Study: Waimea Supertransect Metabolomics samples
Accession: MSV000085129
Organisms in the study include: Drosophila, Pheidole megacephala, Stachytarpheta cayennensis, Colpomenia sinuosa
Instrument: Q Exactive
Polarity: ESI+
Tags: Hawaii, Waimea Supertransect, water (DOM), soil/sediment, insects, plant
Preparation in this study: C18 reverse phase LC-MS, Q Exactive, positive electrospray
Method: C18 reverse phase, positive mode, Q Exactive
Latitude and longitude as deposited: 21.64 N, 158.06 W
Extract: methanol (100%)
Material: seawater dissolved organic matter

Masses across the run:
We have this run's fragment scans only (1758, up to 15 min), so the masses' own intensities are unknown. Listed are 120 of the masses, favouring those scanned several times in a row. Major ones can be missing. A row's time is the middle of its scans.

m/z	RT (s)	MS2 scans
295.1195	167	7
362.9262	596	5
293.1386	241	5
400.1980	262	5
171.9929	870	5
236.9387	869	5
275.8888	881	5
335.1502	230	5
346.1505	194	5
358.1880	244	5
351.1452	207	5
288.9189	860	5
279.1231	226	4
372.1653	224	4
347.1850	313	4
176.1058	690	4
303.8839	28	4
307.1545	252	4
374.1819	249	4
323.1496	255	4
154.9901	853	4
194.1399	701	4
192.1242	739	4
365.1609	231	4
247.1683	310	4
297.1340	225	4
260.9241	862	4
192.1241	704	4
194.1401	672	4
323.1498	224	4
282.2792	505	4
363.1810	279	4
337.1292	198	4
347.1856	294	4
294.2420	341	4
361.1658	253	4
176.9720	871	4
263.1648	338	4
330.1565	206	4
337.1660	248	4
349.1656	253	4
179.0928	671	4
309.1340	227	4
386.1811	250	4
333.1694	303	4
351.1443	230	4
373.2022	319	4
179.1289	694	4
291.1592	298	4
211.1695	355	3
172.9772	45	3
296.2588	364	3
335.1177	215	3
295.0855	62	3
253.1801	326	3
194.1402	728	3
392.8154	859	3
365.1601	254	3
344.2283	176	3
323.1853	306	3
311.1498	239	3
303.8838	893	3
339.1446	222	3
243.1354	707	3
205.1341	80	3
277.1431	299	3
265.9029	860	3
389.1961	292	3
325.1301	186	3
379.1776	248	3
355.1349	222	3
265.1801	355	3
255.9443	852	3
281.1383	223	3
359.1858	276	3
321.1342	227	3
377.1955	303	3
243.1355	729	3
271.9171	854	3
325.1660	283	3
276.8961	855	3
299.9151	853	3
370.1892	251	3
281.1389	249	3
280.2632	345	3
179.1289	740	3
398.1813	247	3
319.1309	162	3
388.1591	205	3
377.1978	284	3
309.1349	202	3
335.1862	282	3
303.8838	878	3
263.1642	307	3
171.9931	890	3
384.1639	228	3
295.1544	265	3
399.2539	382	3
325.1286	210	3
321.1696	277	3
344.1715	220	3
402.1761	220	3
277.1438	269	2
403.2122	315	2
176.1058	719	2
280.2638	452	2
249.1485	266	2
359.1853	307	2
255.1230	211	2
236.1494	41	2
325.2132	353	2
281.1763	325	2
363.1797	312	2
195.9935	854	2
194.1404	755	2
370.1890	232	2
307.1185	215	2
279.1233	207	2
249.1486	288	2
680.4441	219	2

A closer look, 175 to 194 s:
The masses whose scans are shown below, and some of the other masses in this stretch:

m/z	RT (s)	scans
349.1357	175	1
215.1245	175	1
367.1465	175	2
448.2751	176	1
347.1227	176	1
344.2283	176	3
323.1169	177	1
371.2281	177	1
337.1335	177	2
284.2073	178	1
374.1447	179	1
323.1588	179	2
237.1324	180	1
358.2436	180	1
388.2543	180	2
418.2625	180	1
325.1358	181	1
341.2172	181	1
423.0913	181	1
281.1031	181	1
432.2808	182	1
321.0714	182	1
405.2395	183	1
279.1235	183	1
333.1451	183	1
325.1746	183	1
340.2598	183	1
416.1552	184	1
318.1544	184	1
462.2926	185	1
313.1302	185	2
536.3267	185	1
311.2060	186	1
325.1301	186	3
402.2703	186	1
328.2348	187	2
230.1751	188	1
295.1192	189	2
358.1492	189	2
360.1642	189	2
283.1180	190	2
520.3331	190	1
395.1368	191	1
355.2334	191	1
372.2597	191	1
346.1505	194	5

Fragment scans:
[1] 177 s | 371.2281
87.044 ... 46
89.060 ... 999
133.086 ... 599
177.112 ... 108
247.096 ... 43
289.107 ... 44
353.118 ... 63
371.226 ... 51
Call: [M+H]+ of C16H34O9, probably Octaethylene glycol, OCCOCCOCCOCCOCCOCCOCCOCCO. Confidence 0.79.
Candidates for C16H34O9 [M+H]+, with the chance of each: 0.79 Octaethylene glycol, OCCOCCOCCOCCOCCOCCOCCOCCO; 0.21 not listed
Peak formulas, by exact mass: 87.044 C4H7O2+; 89.060 C4H9O2+ (piece *CCOCCO); 133.086 C6H13O3+ (piece *CCOCCOCCO); 371.226 precursor

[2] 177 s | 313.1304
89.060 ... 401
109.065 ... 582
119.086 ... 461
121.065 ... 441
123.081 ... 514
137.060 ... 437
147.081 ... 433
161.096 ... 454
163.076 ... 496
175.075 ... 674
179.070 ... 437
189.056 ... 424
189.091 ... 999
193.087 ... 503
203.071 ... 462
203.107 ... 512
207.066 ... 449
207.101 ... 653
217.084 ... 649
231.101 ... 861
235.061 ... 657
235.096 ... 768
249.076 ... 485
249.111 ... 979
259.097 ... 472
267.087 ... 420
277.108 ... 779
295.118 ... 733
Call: Likely calcium adduct ion: CaC12H26O5Na+. Confidence 0.56.

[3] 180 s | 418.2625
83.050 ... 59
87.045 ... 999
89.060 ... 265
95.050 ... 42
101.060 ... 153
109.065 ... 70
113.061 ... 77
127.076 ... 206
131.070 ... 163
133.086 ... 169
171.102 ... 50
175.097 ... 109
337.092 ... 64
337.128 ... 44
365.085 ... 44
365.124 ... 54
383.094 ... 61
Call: Best ion formula, uncertain: C17H40NO10+. A better scan would help confirm this. Confidence 0.72.
Candidates for C17H36O10 [M+NH4]+, with the chance of each: 0.11 COC(O)COCCOCCOCCOCCOCCOCCOCCO; 0.89 not listed
Peak formulas, by exact mass: 83.050 C5H7O+; 87.045 C4H7O2+; 89.060 C4H9O2+; 95.050 C6H7O+; 101.060 C5H9O2+; 109.065 C7H9O+; 113.061 C6H9O2+; 127.076 C7H11O2+; 131.070 C6H11O3+; 133.086 C6H13O3+; 171.102 C9H15O3+; 175.097 C8H15O4+

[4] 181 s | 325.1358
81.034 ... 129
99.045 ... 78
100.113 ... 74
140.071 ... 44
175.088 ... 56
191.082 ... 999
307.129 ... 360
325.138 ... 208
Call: Likely calcium adduct ion: CaC10H27N3O4S+. Confidence 0.59.

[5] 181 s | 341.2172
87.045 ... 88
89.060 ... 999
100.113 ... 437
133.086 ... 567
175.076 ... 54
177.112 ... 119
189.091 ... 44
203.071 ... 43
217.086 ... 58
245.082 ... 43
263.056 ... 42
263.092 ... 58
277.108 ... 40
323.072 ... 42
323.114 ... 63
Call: C15H33O8+; most likely C15H32O8 as [M+H]+. No structure assigned. Confidence 0.87.
Candidates for C15H32O8 [M+H]+, with the chance of each: 0.33 COCCOCCOCCOCCOCCOCCOCCO; 0.04 OCCCOCCOCCOCCOCCOCCOCCO; 0.63 not listed
Peak formulas, by exact mass: 87.045 C4H7O2+; 89.060 C4H9O2+; 133.086 C6H13O3+; 175.076 C11H11O2+; 177.112 C8H17O4+

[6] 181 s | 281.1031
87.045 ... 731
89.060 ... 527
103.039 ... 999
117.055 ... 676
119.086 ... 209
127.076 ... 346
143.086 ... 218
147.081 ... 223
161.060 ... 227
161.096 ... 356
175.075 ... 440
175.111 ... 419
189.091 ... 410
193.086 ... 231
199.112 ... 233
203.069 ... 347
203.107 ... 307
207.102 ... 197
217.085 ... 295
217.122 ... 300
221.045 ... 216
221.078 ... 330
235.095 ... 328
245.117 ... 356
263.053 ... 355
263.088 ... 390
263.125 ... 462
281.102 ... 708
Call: Best ion formula, uncertain: C14H17O6+. A better scan would help confirm this. Confidence 0.77.
Peak formulas, by exact mass: 87.045 C4H7O2+; 89.060 C4H9O2+; 103.039 C4H7O3+; 117.055 C5H9O3+; 119.086 C9H11+; 127.076 C7H11O2+; 143.086 C11H11+; 147.081 C10H11O+; 161.060 C10H9O2+; 161.096 C11H13O+; 175.075 C11H11O2+; 193.086 C11H13O3+; 203.107 C13H15O2+; 207.102 C12H15O3+; 221.045 C11H9O5+; 281.102 precursor

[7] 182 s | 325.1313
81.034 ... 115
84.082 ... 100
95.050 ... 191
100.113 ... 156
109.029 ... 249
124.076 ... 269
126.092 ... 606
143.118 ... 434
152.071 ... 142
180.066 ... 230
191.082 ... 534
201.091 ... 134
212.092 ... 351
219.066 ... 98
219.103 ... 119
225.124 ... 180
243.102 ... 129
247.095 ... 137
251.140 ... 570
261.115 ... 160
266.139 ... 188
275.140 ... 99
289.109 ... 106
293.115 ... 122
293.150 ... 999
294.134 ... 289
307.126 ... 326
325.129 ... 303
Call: Reads as metal adduct ion. Confidence 0.57.

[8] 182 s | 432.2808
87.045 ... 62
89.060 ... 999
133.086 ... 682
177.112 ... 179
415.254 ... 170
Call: [M+NH4]+ of C18H38O10, probably Nonaethylene glycol, OCCOCCOCCOCCOCCOCCOCCOCCOCCO. Confidence 0.88. Class: Organooxygen compounds.
Candidates for C18H38O10 [M+NH4]+, with the chance of each: 0.88 Nonaethylene glycol, OCCOCCOCCOCCOCCOCCOCCOCCOCCO; 0.12 not listed
Peak formulas, by exact mass: 87.045 C4H7O2+; 89.060 C4H9O2+ (piece *CCOCCO); 133.086 C6H13O3+ (piece *CCOCCOCCO); 177.112 C8H17O4+ (piece *CCOCCOCCOCCO); 415.254 C18H39O10+

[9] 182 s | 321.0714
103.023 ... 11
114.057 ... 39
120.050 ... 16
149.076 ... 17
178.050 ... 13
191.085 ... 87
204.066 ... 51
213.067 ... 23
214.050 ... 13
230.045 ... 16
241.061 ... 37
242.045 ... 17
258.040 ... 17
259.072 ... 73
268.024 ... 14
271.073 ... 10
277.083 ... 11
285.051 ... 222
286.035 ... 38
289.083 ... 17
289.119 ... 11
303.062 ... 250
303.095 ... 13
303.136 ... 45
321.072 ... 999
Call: Mass differences fit H2O to 303.062, H2O + NH3 to 286.035, 2 H2O to 285.051.

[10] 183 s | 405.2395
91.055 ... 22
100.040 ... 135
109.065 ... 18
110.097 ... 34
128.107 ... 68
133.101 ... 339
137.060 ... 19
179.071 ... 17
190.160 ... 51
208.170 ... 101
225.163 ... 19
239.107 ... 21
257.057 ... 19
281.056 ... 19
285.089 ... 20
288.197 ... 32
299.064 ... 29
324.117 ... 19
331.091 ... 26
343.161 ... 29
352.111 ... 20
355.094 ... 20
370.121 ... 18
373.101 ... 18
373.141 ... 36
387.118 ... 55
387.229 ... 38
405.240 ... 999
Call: Best ion formula, uncertain: C22H33N2O5+. Confidence 0.65.
Peak formulas, by exact mass: 91.055 C7H7+; 100.040 C4H6NO2+; 109.065 C7H9O+; 110.097 C7H12N+; 128.107 C7H14NO+; 133.101 C10H13+; 137.060 C8H9O2+; 179.071 C10H11O3+; 190.160 C13H20N+; 208.170 C13H22NO+; 288.197 C18H26NO2+; 387.229 C22H31N2O4+; 405.240 precursor

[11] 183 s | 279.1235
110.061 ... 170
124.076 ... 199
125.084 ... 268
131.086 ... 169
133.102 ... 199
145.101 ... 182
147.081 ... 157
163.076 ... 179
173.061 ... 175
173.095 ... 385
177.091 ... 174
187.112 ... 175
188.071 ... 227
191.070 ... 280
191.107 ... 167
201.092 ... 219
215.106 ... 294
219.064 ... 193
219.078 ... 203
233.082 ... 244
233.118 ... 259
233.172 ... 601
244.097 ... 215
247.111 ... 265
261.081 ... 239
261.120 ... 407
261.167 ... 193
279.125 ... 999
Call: Ion formula C15H19O5+; adduct and structure open. A better scan would help confirm this. Confidence 0.95.
Peak formulas, by exact mass: 131.086 C10H11+; 133.102 C10H13+; 145.101 C11H13+; 147.081 C10H11O+; 163.076 C10H11O2+; 173.061 C11H9O2+; 177.091 C11H13O2+; 187.112 C13H15O+; 191.107 C12H15O2+; 201.092 C13H13O2+; 233.082 C13H13O4+; 233.118 C14H17O3+; 279.125 precursor

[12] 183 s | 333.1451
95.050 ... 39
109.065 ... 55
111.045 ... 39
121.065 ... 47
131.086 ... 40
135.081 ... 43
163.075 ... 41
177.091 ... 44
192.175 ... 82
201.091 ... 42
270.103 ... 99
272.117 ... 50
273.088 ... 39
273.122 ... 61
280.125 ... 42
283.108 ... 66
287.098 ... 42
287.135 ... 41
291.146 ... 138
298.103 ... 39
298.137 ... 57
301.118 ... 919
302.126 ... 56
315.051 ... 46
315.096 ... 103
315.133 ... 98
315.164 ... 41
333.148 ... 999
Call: Best ion formula, uncertain: C17H21N2O5+. The call may need more than this one scan. Confidence 0.57.
Peak formulas, by exact mass: 95.050 C6H7O+; 109.065 C7H9O+; 111.045 C6H7O2+; 121.065 C8H9O+; 131.086 C10H11+; 135.081 C9H11O+; 163.075 C10H11O2+; 177.091 C11H13O2+; 201.091 C13H13O2+; 273.088 C14H13N2O4+; 283.108 C16H15N2O3+; 301.118 C16H17N2O4+; 333.148 precursor

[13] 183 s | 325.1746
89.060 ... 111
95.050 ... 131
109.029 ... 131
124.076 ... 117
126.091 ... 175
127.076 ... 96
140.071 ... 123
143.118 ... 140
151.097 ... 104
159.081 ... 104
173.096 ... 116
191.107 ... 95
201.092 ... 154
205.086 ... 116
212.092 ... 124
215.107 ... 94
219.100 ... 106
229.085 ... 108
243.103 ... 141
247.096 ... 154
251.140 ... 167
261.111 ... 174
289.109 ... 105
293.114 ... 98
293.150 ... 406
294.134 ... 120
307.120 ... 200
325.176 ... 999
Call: Mass differences fit CH5N to 294.134, CH4O to 293.150. Small ions: 95.050 C6H7O+, 89.060 C4H9O2+. Often a marker: 89.060 (polyethylene glycol unit); isomers are possible.

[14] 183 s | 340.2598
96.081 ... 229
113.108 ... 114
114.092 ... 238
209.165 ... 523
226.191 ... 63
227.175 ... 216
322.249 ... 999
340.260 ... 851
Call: [M+H]+ of C18H33N3O3, probably O=C1CCCCCNC(=O)CCCCCNC(=O)CCCCCN1. Confidence 0.75. Class: Lactams.
Candidates for C18H33N3O3 [M+H]+, with the chance of each: 0.75 O=C1CCCCCNC(=O)CCCCCNC(=O)CCCCCN1; 0.25 not listed
Peak formulas, by exact mass: 96.081 C6H10N+; 113.108 C6H13N2+; 114.092 C6H12NO+; 209.165 C12H21N2O+; 226.191 C12H24N3O+; 227.175 C12H23N2O2+; 322.249 C18H32N3O2+; 340.260 precursor

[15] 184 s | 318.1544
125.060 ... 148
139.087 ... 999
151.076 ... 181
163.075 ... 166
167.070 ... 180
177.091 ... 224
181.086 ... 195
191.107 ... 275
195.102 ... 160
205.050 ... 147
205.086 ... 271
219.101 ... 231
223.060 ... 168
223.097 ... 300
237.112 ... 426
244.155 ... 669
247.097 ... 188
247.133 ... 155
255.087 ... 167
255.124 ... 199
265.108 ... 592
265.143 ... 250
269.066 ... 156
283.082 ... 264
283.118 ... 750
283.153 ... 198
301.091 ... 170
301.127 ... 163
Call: Ion formula C14H24NO7+; adduct and structure open. Confidence 0.99.
Peak formulas, by exact mass: 125.060 C7H9O2+; 151.076 C9H11O2+; 163.075 C10H11O2+; 167.070 C9H11O3+; 177.091 C11H13O2+; 181.086 C10H13O3+; 191.107 C12H15O2+; 195.102 C11H15O3+; 205.050 C11H9O4+; 223.060 C11H11O5+; 223.097 C12H15O4+; 237.112 C13H17O4+; 244.155 C12H22NO4+; 247.097 C14H15O4+; 255.087 C12H15O6+; 255.124 C13H19O5+; 265.108 C14H17O5+; 283.118 C14H19O6+

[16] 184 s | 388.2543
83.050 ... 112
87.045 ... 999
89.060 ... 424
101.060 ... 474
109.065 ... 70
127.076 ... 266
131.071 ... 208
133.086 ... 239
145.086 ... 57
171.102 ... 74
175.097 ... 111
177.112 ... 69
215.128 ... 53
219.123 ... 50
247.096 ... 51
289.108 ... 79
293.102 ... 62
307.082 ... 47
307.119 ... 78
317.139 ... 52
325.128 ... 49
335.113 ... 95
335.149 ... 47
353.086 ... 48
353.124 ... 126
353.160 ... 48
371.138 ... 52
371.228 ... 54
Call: Comes out with scan 1, and together they fit one molecule, C16H34O9, as [M+H]+ there and [M+NH4]+ here. That would make the ion C16H38NO9+.
Peak formulas, by exact mass: 83.050 C5H7O+; 87.045 C4H7O2+; 89.060 C4H9O2+; 101.060 C5H9O2+; 109.065 C7H9O+; 127.076 C7H11O2+; 131.071 C6H11O3+; 133.086 C6H13O3+; 145.086 C7H13O3+; 171.102 C9H15O3+; 175.097 C8H15O4+; 177.112 C8H17O4+; 371.228 C16H35O9+

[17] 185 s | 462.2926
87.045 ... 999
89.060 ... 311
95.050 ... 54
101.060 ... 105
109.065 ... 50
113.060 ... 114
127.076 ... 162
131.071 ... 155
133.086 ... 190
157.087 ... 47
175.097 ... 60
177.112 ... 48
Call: C19H44NO11+; most likely C19H40O11 as [M+NH4]+. No structure assigned. Confidence 0.72. Class: Organooxygen compounds.
Candidates for C19H40O11 [M+NH4]+, with the chance of each: 0.18 COC(O)COCCOCCOCCOCCOCCOCCOCCOCCO; 0.05 OCCOCCOCCOCCOCCOCCOCCOCCOCCOCO; 0.77 not listed
Peak formulas, by exact mass: 87.045 C4H7O2+; 89.060 C4H9O2+; 95.050 C6H7O+; 101.060 C5H9O2+; 109.065 C7H9O+; 113.060 C6H9O2+; 127.076 C7H11O2+; 131.071 C6H11O3+; 133.086 C6H13O3+; 157.087 C8H13O3+; 175.097 C8H15O4+; 177.112 C8H17O4+

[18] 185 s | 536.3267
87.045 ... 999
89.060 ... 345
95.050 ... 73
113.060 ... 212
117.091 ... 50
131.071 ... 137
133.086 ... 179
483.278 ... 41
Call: C22H50NO13+; most likely C22H46O13 as [M+NH4]+. No structure assigned. Confidence 0.84. Class: Organooxygen compounds.
Peak formulas, by exact mass: 87.045 C4H7O2+; 89.060 C4H9O2+; 95.050 C6H7O+; 113.060 C6H9O2+; 117.091 C6H13O2+; 131.071 C6H11O3+; 133.086 C6H13O3+

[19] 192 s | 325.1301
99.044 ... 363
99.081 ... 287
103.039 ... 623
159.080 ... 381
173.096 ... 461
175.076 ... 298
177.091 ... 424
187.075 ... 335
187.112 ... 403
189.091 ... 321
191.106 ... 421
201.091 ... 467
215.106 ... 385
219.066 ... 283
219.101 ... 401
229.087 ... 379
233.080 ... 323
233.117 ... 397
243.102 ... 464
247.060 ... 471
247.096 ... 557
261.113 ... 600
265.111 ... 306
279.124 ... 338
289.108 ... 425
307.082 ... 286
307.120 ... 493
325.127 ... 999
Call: Best ion formula, uncertain: C16H21O7+. A better scan would help confirm this. Confidence 0.77.
Peak formulas, by exact mass: 99.044 C5H7O2+; 99.081 C6H11O+; 103.039 C4H7O3+; 159.080 C11H11O+; 173.096 C12H13O+; 175.076 C11H11O2+; 177.091 C11H13O2+; 187.112 C13H15O+; 201.091 C13H13O2+; 219.066 C12H11O4+; 229.087 C14H13O3+; 243.102 C15H15O3+; 247.060 C13H11O5+; 261.113 C15H17O4+; 279.124 C15H19O5+; 289.108 C16H17O5+; 307.120 C16H19O6+; 325.127 precursor

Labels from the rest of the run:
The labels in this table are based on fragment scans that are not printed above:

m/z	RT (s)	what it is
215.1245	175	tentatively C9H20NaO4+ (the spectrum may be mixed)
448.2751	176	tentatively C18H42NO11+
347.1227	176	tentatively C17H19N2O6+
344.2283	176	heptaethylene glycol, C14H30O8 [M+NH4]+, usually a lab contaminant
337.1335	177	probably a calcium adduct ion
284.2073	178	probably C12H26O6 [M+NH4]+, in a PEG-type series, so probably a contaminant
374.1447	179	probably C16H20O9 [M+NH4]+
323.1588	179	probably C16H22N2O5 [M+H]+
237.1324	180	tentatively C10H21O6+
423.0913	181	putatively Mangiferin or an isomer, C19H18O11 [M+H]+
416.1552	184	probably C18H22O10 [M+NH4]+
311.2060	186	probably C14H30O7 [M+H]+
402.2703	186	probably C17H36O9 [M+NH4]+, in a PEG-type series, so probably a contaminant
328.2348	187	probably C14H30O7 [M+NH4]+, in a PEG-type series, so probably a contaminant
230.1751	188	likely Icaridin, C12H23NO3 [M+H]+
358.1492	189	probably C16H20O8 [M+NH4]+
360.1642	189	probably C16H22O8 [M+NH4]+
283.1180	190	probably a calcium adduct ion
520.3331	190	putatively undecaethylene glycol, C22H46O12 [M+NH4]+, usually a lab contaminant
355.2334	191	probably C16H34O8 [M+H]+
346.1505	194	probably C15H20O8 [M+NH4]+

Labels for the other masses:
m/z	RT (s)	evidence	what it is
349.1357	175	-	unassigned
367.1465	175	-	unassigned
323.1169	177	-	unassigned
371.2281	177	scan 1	likely Octaethylene glycol, C16H34O9 [M+H]+, usually a lab contaminant
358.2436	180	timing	probably [M+NH4]+ of the molecule that gives 341.2172 (C15H32O8)
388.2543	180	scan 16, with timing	probably [M+NH4]+ of the molecule that gives 371.2281 (likely Octaethylene glycol), usually a lab contaminant
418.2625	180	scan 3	tentatively C17H40NO10+
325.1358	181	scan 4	probably a calcium adduct ion
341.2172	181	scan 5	probably C15H32O8 [M+H]+
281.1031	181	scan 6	tentatively C14H17O6+
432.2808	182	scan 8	likely Nonaethylene glycol, C18H38O10 [M+NH4]+, usually a lab contaminant
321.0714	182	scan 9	unassigned
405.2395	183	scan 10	tentatively C22H33N2O5+
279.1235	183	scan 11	probably C15H19O5+
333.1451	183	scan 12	tentatively C17H21N2O5+
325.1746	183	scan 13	unassigned
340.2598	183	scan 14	likely O=C1CCCCCNC(=O)CCCCCNC(=O)CCCCCN1, C18H33N3O3 [M+H]+, usually a lab contaminant
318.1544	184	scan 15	C14H24NO7+
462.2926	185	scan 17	probably C19H40O11 [M+NH4]+
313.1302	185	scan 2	probably a calcium adduct ion
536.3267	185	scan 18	probably C22H46O13 [M+NH4]+
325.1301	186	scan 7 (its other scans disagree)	probably a metal adduct ion
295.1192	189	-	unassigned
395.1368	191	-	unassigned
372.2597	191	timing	probably [M+NH4]+ of the molecule that gives 355.2334 (C16H34O8)

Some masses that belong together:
- At 177 s, 2 masses probably come from one molecule, likely Octaethylene glycol (C16H34O9), usually a lab contaminant: 371.2281 [M+H]+ and 388.2543 [M+NH4]+.
- At 181 s, 2 masses probably come from one molecule, C15H32O8: 341.2172 [M+H]+ and 358.2436 [M+NH4]+.
- At 191 s, 2 masses probably come from one molecule, C16H34O8: 355.2334 [M+H]+ and 372.2597 [M+NH4]+.